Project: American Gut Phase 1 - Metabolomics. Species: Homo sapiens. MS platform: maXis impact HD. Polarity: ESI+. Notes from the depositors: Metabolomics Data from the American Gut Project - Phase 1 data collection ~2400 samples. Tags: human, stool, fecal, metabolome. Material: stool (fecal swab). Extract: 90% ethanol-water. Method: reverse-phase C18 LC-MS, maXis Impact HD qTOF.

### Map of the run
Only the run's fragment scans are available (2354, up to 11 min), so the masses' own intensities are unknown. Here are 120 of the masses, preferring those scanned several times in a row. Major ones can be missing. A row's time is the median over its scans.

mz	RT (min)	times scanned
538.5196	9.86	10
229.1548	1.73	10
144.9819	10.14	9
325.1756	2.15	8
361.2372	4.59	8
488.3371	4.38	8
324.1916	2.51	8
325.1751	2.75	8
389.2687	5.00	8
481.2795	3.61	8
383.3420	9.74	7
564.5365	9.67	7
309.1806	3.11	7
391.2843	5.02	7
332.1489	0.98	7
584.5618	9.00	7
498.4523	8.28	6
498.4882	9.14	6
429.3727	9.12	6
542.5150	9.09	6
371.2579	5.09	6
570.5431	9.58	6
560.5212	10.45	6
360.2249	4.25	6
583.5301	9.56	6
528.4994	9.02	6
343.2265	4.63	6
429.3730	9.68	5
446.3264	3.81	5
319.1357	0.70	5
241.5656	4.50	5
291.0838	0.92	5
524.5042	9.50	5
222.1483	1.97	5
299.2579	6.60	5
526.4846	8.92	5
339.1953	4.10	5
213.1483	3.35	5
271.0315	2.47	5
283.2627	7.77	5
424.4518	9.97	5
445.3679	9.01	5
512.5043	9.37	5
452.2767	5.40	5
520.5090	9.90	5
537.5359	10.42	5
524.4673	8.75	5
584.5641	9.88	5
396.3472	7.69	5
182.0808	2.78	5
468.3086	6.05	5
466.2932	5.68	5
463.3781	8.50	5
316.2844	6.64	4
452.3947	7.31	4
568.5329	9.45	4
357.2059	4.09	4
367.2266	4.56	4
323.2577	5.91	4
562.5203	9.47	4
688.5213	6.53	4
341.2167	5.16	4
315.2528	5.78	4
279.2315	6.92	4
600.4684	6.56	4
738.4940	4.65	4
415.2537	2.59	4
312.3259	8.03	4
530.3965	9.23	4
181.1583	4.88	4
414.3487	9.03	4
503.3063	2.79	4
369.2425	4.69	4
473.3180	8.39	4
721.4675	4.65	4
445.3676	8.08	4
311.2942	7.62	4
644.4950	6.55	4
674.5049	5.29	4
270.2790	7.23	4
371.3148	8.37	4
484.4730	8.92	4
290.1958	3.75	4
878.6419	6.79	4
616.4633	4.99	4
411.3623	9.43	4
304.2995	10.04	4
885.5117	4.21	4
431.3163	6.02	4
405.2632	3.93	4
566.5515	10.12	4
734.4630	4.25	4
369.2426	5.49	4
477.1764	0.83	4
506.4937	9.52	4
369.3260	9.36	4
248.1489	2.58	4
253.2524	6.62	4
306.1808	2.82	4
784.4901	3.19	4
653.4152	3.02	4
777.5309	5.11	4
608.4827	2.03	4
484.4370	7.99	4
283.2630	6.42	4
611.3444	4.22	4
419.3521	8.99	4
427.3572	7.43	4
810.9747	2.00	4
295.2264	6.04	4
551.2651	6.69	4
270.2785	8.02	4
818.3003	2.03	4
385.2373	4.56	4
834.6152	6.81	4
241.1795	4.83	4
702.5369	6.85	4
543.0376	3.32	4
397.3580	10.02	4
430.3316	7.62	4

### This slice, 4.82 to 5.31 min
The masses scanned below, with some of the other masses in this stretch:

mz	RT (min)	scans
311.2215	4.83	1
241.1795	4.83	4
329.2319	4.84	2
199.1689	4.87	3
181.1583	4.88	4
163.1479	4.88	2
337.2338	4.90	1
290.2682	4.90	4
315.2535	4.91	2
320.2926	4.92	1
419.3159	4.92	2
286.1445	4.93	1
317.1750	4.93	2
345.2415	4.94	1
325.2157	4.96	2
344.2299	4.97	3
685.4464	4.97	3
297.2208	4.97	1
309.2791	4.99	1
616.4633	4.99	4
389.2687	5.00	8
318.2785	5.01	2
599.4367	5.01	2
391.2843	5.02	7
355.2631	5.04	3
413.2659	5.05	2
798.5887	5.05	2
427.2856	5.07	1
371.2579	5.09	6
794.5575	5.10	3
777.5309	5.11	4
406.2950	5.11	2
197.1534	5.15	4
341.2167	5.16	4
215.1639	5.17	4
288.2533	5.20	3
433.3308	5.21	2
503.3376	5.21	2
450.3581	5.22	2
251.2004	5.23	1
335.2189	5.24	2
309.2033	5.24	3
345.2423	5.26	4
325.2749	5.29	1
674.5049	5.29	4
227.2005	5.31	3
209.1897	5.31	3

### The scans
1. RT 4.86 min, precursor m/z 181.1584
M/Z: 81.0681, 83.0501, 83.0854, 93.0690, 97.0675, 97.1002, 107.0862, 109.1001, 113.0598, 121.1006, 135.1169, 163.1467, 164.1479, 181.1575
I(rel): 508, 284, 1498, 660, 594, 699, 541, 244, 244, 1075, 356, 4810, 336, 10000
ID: Composition C12H21O+; not identified further. A better scan would help confirm this.

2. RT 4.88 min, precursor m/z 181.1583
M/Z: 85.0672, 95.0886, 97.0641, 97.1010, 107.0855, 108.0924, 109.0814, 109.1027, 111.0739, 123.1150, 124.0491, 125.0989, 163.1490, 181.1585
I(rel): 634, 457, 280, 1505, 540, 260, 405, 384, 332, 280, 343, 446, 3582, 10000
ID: Composition C12H21O+; not identified further. A better scan would help confirm this.

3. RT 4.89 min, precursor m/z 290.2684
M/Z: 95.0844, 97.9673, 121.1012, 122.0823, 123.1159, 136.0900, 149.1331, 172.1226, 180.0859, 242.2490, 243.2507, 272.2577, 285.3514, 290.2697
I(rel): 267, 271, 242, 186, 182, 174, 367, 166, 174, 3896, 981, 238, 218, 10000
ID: Ion formula probably C16H36NO3+.

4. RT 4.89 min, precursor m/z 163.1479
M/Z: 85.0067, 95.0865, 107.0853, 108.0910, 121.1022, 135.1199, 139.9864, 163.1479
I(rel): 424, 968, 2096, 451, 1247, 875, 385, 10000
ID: Composition C12H19+; not identified further. Possibly formed in the source.

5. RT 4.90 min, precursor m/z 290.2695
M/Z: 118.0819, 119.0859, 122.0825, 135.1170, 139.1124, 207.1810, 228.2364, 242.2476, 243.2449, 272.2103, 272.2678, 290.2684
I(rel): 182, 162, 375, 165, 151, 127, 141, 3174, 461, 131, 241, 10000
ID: Ion formula probably C16H36NO3+. A better scan would help confirm this. Estimated probability 0.86.
Annotated peaks:
  m/z 119.0859 C9H11+
  m/z 135.1170 C10H15+
  m/z 139.1124 C9H15O+
  m/z 242.2476 C15H32NO+ (loss of CH4O2)
  m/z 290.2684 C16H36NO3+ precursor
Chance of each structure for C16H32O3 [M+NH4]+:
  16-hydroxypalmitic acid, O=C(O)CCCCCCCCCCCCCCCO: 0.11
  not listed: 0.89

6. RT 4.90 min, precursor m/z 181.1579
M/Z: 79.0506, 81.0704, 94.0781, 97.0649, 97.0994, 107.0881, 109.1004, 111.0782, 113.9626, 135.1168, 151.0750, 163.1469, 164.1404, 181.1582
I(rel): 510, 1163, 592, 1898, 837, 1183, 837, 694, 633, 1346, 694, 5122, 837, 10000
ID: Composition C12H21O+; not identified further. Possibly formed in the source.

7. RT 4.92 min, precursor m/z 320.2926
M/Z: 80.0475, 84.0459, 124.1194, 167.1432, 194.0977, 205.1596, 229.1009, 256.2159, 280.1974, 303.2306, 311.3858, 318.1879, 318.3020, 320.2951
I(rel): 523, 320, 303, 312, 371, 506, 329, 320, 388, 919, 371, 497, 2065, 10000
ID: Not annotated.

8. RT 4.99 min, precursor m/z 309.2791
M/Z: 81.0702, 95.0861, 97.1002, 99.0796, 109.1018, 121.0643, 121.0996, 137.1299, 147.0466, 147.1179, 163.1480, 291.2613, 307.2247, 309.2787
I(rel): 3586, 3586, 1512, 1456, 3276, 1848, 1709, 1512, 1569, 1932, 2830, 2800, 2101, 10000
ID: Composition C20H37O2+; not identified further.

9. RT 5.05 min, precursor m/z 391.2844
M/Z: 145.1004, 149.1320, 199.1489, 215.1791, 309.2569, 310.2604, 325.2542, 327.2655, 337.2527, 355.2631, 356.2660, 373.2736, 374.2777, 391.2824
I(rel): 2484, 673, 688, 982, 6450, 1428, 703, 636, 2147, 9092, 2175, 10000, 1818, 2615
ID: [M+H]+ of C24H38O4. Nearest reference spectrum 12-Ketolithocholic acid, C1(=O)CC2C(CCC3CC(O)CCC32C)C2CCC(C(C)CCC(=O)O)C12C; the fit is partial, so an isomer is as likely. Belongs to Steroids and steroid derivatives.
Annotated peaks:
  m/z 145.1004 C11H13+
  m/z 149.1320 C11H17+
  m/z 215.1791 C16H23+
  m/z 309.2569 C23H33+
  m/z 337.2527 C24H33O+ (loss of 3 H2O)
  m/z 355.2631 C24H35O2+ (loss of 2 H2O)
  m/z 373.2736 C24H37O3+ (loss of H2O)
  m/z 391.2824 C24H39O4+ precursor

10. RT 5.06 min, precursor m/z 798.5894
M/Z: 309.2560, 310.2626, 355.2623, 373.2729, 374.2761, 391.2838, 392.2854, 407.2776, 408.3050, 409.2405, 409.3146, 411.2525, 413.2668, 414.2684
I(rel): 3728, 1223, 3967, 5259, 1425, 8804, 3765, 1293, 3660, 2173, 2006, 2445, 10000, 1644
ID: Comes out with scan 9, and the two masses fit one molecule, C24H38O4, as [M+H]+ there and [2M+NH4]+ here. The ion is then C48H80NO8+.
Annotated peaks:
  m/z 309.2560 C23H33+
  m/z 355.2623 C24H35O2+
  m/z 373.2729 C24H37O3+
  m/z 391.2838 C24H39O4+
  m/z 407.2776 C24H39O5+
  m/z 409.2405 C29H31NO+•
  m/z 409.3146 C21H45O7+
  m/z 411.2525 C26H35O4+
  m/z 413.2668 C26H37O4+

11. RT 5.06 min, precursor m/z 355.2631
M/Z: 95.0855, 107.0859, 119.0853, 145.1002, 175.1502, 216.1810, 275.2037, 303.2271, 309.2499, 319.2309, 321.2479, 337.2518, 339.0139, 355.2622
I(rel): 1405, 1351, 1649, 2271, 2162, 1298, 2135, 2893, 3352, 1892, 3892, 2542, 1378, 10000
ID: Comes out with scan 9, and together they fit one molecule, C24H38O4, as [M+H]+ there and [M+H-2H2O]+ here. That would make the ion C24H35O2+.

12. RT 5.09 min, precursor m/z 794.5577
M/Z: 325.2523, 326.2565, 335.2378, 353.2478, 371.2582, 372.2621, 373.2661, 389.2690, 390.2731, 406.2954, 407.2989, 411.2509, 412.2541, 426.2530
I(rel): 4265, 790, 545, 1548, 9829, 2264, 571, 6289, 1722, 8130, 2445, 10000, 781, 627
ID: Ion formula probably C48H76NO8+. This ion alone may not settle the call. Estimated probability 0.64.
Annotated peaks:
  m/z 325.2523 C23H33O+
  m/z 335.2378 C24H31O+
  m/z 353.2478 C24H33O2+
  m/z 371.2582 C24H35O3+
  m/z 389.2690 C24H37O4+
  m/z 406.2954 C24H40NO4+
  m/z 411.2509 C26H35O4+

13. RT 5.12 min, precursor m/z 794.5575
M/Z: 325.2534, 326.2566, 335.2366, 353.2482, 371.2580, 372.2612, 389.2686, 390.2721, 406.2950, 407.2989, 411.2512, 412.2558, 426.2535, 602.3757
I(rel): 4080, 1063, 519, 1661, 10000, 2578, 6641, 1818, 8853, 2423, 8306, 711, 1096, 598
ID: Ion formula probably C48H76NO8+. This ion alone may not settle the call. Estimated probability 0.74.
Annotated peaks:
  m/z 325.2534 C23H33O+
  m/z 335.2366 C24H31O+
  m/z 353.2482 C24H33O2+
  m/z 371.2580 C24H35O3+
  m/z 389.2686 C24H37O4+
  m/z 406.2950 C24H40NO4+
  m/z 411.2512 C26H35O4+
  m/z 426.2535 C30H34O2+•

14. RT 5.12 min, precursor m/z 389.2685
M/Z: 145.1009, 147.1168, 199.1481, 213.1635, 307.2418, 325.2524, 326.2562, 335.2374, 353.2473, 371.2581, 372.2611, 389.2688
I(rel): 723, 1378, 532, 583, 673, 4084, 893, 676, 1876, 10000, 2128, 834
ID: Composition C24H37O4+; not identified further. Estimated probability 1.00. Class: Steroids and steroid derivatives.
Annotated peaks:
  m/z 145.1009 C11H13+
  m/z 147.1168 C11H15+
  m/z 199.1481 C15H19+
  m/z 213.1635 C16H21+
  m/z 307.2418 C23H31+
  m/z 325.2524 C23H33O+ (loss of CH2O2 + H2O)
  m/z 335.2374 C24H31O+ (loss of 3 H2O)
  m/z 353.2473 C24H33O2+ (loss of 2 H2O)
  m/z 371.2581 C24H35O3+ (loss of H2O)
  m/z 389.2688 C24H37O4+ precursor

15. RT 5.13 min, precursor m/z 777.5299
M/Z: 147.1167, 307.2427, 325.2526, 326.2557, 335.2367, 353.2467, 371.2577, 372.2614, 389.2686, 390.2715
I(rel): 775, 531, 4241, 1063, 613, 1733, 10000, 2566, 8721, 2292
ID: Composition C48H73O8+; not identified further. Estimated probability 1.00. Class: Steroids and steroid derivatives.
Annotated peaks:
  m/z 147.1167 C11H15+
  m/z 307.2427 C23H31+
  m/z 325.2526 C23H33O+
  m/z 335.2367 C24H31O+
  m/z 353.2467 C24H33O2+
  m/z 371.2577 C24H35O3+
  m/z 389.2686 C24H37O4+

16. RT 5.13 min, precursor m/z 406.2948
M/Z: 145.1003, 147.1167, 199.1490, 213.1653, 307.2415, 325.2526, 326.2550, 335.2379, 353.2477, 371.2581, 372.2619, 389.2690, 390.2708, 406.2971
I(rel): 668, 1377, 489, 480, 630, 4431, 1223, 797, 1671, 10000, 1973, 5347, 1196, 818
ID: Composition C24H40NO4+; not identified further. Estimated probability 1.00. Class: Steroids and steroid derivatives.
Annotated peaks:
  m/z 145.1003 C11H13+
  m/z 147.1167 C11H15+
  m/z 307.2415 C23H31+
  m/z 325.2526 C23H33O+
  m/z 335.2379 C24H31O+
  m/z 353.2477 C24H33O2+ (loss of 2 H2O + NH3)
  m/z 371.2581 C24H35O3+ (loss of H2O + NH3)
  m/z 389.2690 C24H37O4+ (loss of NH3)
  m/z 406.2971 C24H40NO4+ precursor

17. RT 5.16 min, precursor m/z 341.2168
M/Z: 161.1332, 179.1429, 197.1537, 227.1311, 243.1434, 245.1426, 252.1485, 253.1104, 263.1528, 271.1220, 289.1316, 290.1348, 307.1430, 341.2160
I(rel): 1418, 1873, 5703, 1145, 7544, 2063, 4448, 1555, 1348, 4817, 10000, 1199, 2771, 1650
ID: Ion formula probably C15H33O8+. This spectrum alone may not be enough to confirm it. Some main peaks are unassigned, so the spectrum may be mixed.

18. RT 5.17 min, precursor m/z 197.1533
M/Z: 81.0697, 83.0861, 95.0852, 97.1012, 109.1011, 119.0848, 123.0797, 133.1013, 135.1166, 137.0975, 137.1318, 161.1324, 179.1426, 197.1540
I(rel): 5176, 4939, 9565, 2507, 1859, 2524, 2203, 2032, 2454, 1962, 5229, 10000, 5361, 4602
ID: Composition C12H21O2+; not identified further. Estimated probability 1.00.
Annotated peaks:
  m/z 81.0697 C6H9+
  m/z 83.0861 C6H11+
  m/z 95.0852 C7H11+
  m/z 97.1012 C7H13+
  m/z 109.1011 C8H13+ (loss of C4H8O2)
  m/z 119.0848 C9H11+
  m/z 123.0797 C8H11O+ (loss of C4H10O)
  m/z 133.1013 C10H13+
  m/z 135.1166 C10H15+ (loss of C2H6O2)
  m/z 137.1318 C10H17+ (loss of C2H4O2)
  m/z 161.1324 C12H17+ (loss of 2 H2O)
  m/z 179.1426 C12H19O+ (loss of H2O)
  m/z 197.1540 C12H21O2+ precursor

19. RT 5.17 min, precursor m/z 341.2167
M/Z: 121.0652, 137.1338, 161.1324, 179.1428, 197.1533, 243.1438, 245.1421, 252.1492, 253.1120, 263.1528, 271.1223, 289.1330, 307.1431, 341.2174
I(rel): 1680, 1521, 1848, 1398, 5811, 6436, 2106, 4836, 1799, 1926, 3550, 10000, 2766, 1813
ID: Small ions: 121.0652 C8H9O+.

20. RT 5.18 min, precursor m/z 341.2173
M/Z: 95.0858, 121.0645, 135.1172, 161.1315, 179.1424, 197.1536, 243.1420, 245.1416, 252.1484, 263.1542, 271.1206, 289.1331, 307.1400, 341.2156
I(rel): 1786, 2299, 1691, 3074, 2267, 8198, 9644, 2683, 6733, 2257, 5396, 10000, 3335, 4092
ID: Small ions: 161.1315 C12H17+, 135.1172 C10H15+, 121.0645 C8H9O+, 95.0858 C7H11+.

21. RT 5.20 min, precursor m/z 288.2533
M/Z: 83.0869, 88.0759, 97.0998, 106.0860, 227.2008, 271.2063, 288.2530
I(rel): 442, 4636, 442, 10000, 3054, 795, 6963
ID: Tentatively Lauryl diethanolamide, CCCCCCCCCCCC(=O)N(CCO)CCO or a related isomer (C16H33NO3, [M+H]+). A better scan would help confirm this. Estimated probability 0.54.
Annotated peaks:
  m/z 88.0759 C4H10NO+
  m/z 106.0860 C4H12NO2+
  m/z 227.2008 C14H27O2+ (loss of C2H7NO)
  m/z 288.2530 C16H34NO3+ precursor

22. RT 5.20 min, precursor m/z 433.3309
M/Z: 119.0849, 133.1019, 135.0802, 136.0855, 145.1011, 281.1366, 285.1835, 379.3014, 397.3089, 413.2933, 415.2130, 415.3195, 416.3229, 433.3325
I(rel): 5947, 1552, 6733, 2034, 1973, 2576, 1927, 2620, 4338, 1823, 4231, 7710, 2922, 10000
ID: Composition C27H45O4+; not identified further.

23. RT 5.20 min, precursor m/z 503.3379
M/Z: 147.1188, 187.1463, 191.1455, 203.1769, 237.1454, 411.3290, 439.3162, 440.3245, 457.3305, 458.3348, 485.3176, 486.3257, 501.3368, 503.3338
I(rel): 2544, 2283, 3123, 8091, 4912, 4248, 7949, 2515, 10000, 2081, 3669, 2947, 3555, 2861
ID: Composition C30H47O6+; not identified further. A better scan would help confirm this. Some main peaks are unassigned, so the spectrum may be mixed.

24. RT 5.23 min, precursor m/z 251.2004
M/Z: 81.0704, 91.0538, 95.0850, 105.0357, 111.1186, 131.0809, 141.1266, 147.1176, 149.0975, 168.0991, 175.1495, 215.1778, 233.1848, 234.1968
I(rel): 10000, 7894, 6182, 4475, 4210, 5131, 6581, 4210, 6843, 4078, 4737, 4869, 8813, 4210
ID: Small ions: 95.0850 C7H11+, 91.0538 C7H7+, 81.0704 C6H9+.

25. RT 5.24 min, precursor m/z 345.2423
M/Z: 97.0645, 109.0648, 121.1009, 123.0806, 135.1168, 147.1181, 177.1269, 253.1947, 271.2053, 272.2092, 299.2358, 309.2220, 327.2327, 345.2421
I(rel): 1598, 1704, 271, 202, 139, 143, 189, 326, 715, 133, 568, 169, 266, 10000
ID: [M+H]+ of C22H32O3; best candidate, uncertain: 3-oxo-23,24-bisnor-4-cholenoate, CC(C(=O)O)C1CCC2C3CCC4=CC(=O)CCC4(C)C3CCC12C. Estimated probability 0.57. Class: Steroids and steroid derivatives.
Annotated peaks:
  m/z 97.0645 C6H9O+
  m/z 109.0648 C7H9O+
  m/z 121.1009 C9H13+
  m/z 123.0806 C8H11O+
  m/z 135.1168 C10H15+
  m/z 177.1269 C12H17O+
  m/z 253.1947 C19H25+ (loss of C3H8O3)
  m/z 271.2053 C19H27O+ (loss of C3H6O2)
  m/z 299.2358 C21H31O+ (loss of CH2O2)
  m/z 309.2220 C22H29O+ (loss of 2 H2O)
  m/z 327.2327 C22H31O2+ (loss of H2O)
  m/z 345.2421 C22H33O3+ precursor
Chance of each structure for C22H32O3 [M+H]+:
  3-oxo-23,24-bisnor-4-cholenoate, CC(C(=O)O)C1CCC2C3CCC4=CC(=O)CCC4(C)C3CCC12C: 0.57
  CC(O)(C=O)C1CCC2C3CCC4=CC(=O)CCC4(C)C3CCC21C: 0.06
  Testosterone propionate, CCC(=O)OC1CCC2C3CC=C4CC(=O)CCC4(C)C3CCC12C: 0.04
  not listed: 0.33

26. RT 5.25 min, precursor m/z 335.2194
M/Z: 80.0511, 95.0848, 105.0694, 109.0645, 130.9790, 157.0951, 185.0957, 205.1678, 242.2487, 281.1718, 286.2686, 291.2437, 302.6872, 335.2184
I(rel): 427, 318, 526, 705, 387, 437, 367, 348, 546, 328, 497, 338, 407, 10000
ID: Ion formula probably C18H32NaO4+. A better scan would help confirm this.

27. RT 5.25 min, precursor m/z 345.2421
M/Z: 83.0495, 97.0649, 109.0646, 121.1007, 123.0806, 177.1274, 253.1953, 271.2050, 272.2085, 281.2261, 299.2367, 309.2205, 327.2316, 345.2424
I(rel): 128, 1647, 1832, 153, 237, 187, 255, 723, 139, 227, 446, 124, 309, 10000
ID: [M+H]+ of C22H32O3; best candidate, uncertain: 3-oxo-23,24-bisnor-4-cholenoate, CC(C(=O)O)C1CCC2C3CCC4=CC(=O)CCC4(C)C3CCC12C. Estimated probability 0.57. Class: Steroids and steroid derivatives.
Annotated peaks:
  m/z 83.0495 C5H7O+
  m/z 97.0649 C6H9O+
  m/z 109.0646 C7H9O+
  m/z 121.1007 C9H13+
  m/z 123.0806 C8H11O+
  m/z 177.1274 C12H17O+
  m/z 253.1953 C19H25+ (loss of C3H8O3)
  m/z 271.2050 C19H27O+ (loss of C3H6O2)
  m/z 281.2261 C21H29+ (loss of CH2O2 + H2O)
  m/z 299.2367 C21H31O+ (loss of CH2O2)
  m/z 309.2205 C22H29O+ (loss of 2 H2O)
  m/z 327.2316 C22H31O2+ (loss of H2O)
  m/z 345.2424 C22H33O3+ precursor
Chance of each structure for C22H32O3 [M+H]+:
  3-oxo-23,24-bisnor-4-cholenoate, CC(C(=O)O)C1CCC2C3CCC4=CC(=O)CCC4(C)C3CCC12C: 0.57
  CC(O)(C=O)C1CCC2C3CCC4=CC(=O)CCC4(C)C3CCC21C: 0.06
  Testosterone propionate, CCC(=O)OC1CCC2C3CC=C4CC(=O)CCC4(C)C3CCC12C: 0.04
  not listed: 0.33

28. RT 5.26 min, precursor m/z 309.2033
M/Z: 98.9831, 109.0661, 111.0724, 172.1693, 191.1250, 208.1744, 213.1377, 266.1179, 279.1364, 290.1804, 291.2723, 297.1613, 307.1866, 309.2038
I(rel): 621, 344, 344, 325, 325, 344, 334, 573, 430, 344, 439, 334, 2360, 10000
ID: Ion formula probably C16H30NaO4+.

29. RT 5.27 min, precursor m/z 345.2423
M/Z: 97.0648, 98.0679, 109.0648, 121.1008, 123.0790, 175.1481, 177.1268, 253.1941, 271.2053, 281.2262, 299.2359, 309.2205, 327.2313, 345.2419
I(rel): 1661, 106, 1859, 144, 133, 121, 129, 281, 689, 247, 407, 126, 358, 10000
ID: [M+H]+ of C22H32O3; best candidate, uncertain: 3-oxo-23,24-bisnor-4-cholenoate, CC(C(=O)O)C1CCC2C3CCC4=CC(=O)CCC4(C)C3CCC12C. Estimated probability 0.57. Class: Steroids and steroid derivatives.
Annotated peaks:
  m/z 97.0648 C6H9O+
  m/z 109.0648 C7H9O+
  m/z 121.1008 C9H13+
  m/z 175.1481 C13H19+
  m/z 177.1268 C12H17O+
  m/z 253.1941 C19H25+ (loss of C3H8O3)
  m/z 271.2053 C19H27O+ (loss of C3H6O2)
  m/z 281.2262 C21H29+ (loss of CH2O2 + H2O)
  m/z 299.2359 C21H31O+ (loss of CH2O2)
  m/z 309.2205 C22H29O+ (loss of 2 H2O)
  m/z 327.2313 C22H31O2+ (loss of H2O)
  m/z 345.2419 C22H33O3+ precursor
Chance of each structure for C22H32O3 [M+H]+:
  3-oxo-23,24-bisnor-4-cholenoate, CC(C(=O)O)C1CCC2C3CCC4=CC(=O)CCC4(C)C3CCC12C: 0.57
  CC(O)(C=O)C1CCC2C3CCC4=CC(=O)CCC4(C)C3CCC21C: 0.06
  Testosterone propionate, CCC(=O)OC1CCC2C3CC=C4CC(=O)CCC4(C)C3CCC12C: 0.04
  not listed: 0.33

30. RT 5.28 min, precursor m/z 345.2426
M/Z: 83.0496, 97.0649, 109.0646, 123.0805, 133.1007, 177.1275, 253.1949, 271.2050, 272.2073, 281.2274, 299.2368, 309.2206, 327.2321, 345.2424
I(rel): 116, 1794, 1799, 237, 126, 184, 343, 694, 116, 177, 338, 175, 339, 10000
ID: [M+H]+ of C22H32O3; best candidate, uncertain: 3-oxo-23,24-bisnor-4-cholenoate, CC(C(=O)O)C1CCC2C3CCC4=CC(=O)CCC4(C)C3CCC12C. Estimated probability 0.57. Class: Steroids and steroid derivatives.
Annotated peaks:
  m/z 83.0496 C5H7O+
  m/z 97.0649 C6H9O+
  m/z 109.0646 C7H9O+
  m/z 123.0805 C8H11O+
  m/z 133.1007 C10H13+
  m/z 177.1275 C12H17O+
  m/z 253.1949 C19H25+ (loss of C3H8O3)
  m/z 271.2050 C19H27O+ (loss of C3H6O2)
  m/z 299.2368 C21H31O+ (loss of CH2O2)
  m/z 309.2206 C22H29O+ (loss of 2 H2O)
  m/z 327.2321 C22H31O2+ (loss of H2O)
  m/z 345.2424 C22H33O3+ precursor
Chance of each structure for C22H32O3 [M+H]+:
  3-oxo-23,24-bisnor-4-cholenoate, CC(C(=O)O)C1CCC2C3CCC4=CC(=O)CCC4(C)C3CCC12C: 0.57
  CC(O)(C=O)C1CCC2C3CCC4=CC(=O)CCC4(C)C3CCC21C: 0.06
  Testosterone propionate, CCC(=O)OC1CCC2C3CC=C4CC(=O)CCC4(C)C3CCC12C: 0.04
  not listed: 0.33

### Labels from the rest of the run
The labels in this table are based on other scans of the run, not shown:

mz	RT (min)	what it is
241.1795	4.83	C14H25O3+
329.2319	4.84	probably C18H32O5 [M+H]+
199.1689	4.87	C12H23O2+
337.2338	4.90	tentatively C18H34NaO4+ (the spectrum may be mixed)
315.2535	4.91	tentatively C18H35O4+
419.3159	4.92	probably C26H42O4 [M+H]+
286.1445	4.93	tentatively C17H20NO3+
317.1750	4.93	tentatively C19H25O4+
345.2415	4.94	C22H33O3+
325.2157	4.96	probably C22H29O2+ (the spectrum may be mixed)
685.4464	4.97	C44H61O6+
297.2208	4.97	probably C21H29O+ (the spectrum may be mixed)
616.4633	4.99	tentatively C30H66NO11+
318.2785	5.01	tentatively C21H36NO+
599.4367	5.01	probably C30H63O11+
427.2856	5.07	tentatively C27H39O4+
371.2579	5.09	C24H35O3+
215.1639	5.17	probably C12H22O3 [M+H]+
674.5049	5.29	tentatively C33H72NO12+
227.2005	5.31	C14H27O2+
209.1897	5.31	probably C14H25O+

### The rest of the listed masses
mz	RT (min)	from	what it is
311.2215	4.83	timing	probably [M+H-H2O]+ of the molecule that gives 329.2319 (C18H32O5)
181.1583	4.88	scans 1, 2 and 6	probably C12H21O+
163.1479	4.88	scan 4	probably C12H19+
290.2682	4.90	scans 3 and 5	tentatively C16H36NO3+
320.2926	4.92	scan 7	unknown
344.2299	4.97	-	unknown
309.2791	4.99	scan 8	probably C20H37O2+
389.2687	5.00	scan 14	C24H37O4+
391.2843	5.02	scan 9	tentatively 12-Ketolithocholic acid or an isomer, C24H38O4 [M+H]+
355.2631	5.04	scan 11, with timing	probably [M+H-2H2O]+ of the molecule that gives 391.2843 (tentatively 12-Ketolithocholic acid or an isomer)
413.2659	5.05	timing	probably [M+Na]+ of the molecule that gives 391.2843 (tentatively 12-Ketolithocholic acid or an isomer)
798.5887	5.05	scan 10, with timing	probably [2M+NH4]+ of the molecule that gives 391.2843 (tentatively 12-Ketolithocholic acid or an isomer)
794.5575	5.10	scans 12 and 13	tentatively C48H76NO8+
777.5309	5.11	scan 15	C48H73O8+
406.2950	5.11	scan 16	C24H40NO4+
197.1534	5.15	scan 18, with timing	probably [M+H-H2O]+ of the molecule that gives 215.1639 (C12H22O3)
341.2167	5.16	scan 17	tentatively C15H33O8+ (the spectrum may be mixed)
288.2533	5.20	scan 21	tentatively Lauryl diethanolamide or an isomer, C16H33NO3 [M+H]+, usually a lab contaminant
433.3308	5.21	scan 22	probably C27H45O4+
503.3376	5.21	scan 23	probably C30H47O6+ (the spectrum may be mixed)
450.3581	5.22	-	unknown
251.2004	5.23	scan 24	unknown
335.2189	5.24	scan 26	tentatively C18H32NaO4+
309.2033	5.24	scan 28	tentatively C16H30NaO4+
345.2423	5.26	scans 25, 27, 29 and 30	tentatively 3-oxo-23,24-bisnor-4-cholenoate, C22H32O3 [M+H]+
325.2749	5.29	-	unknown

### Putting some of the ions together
- At 4.84 min, 2 masses probably come from one molecule, C18H32O5: 329.2319 [M+H]+ and 311.2215 [M+H-H2O]+.
- At 5.02 min, 4 masses probably come from one molecule, tentatively 12-Ketolithocholic acid or an isomer (C24H38O4): 391.2843 [M+H]+, 413.2659 [M+Na]+, 355.2631 [M+H-2H2O]+ and 798.5887 [2M+NH4]+.
- At 5.17 min, 2 masses probably come from one molecule, C12H22O3: 215.1639 [M+H]+ and 197.1534 [M+H-H2O]+.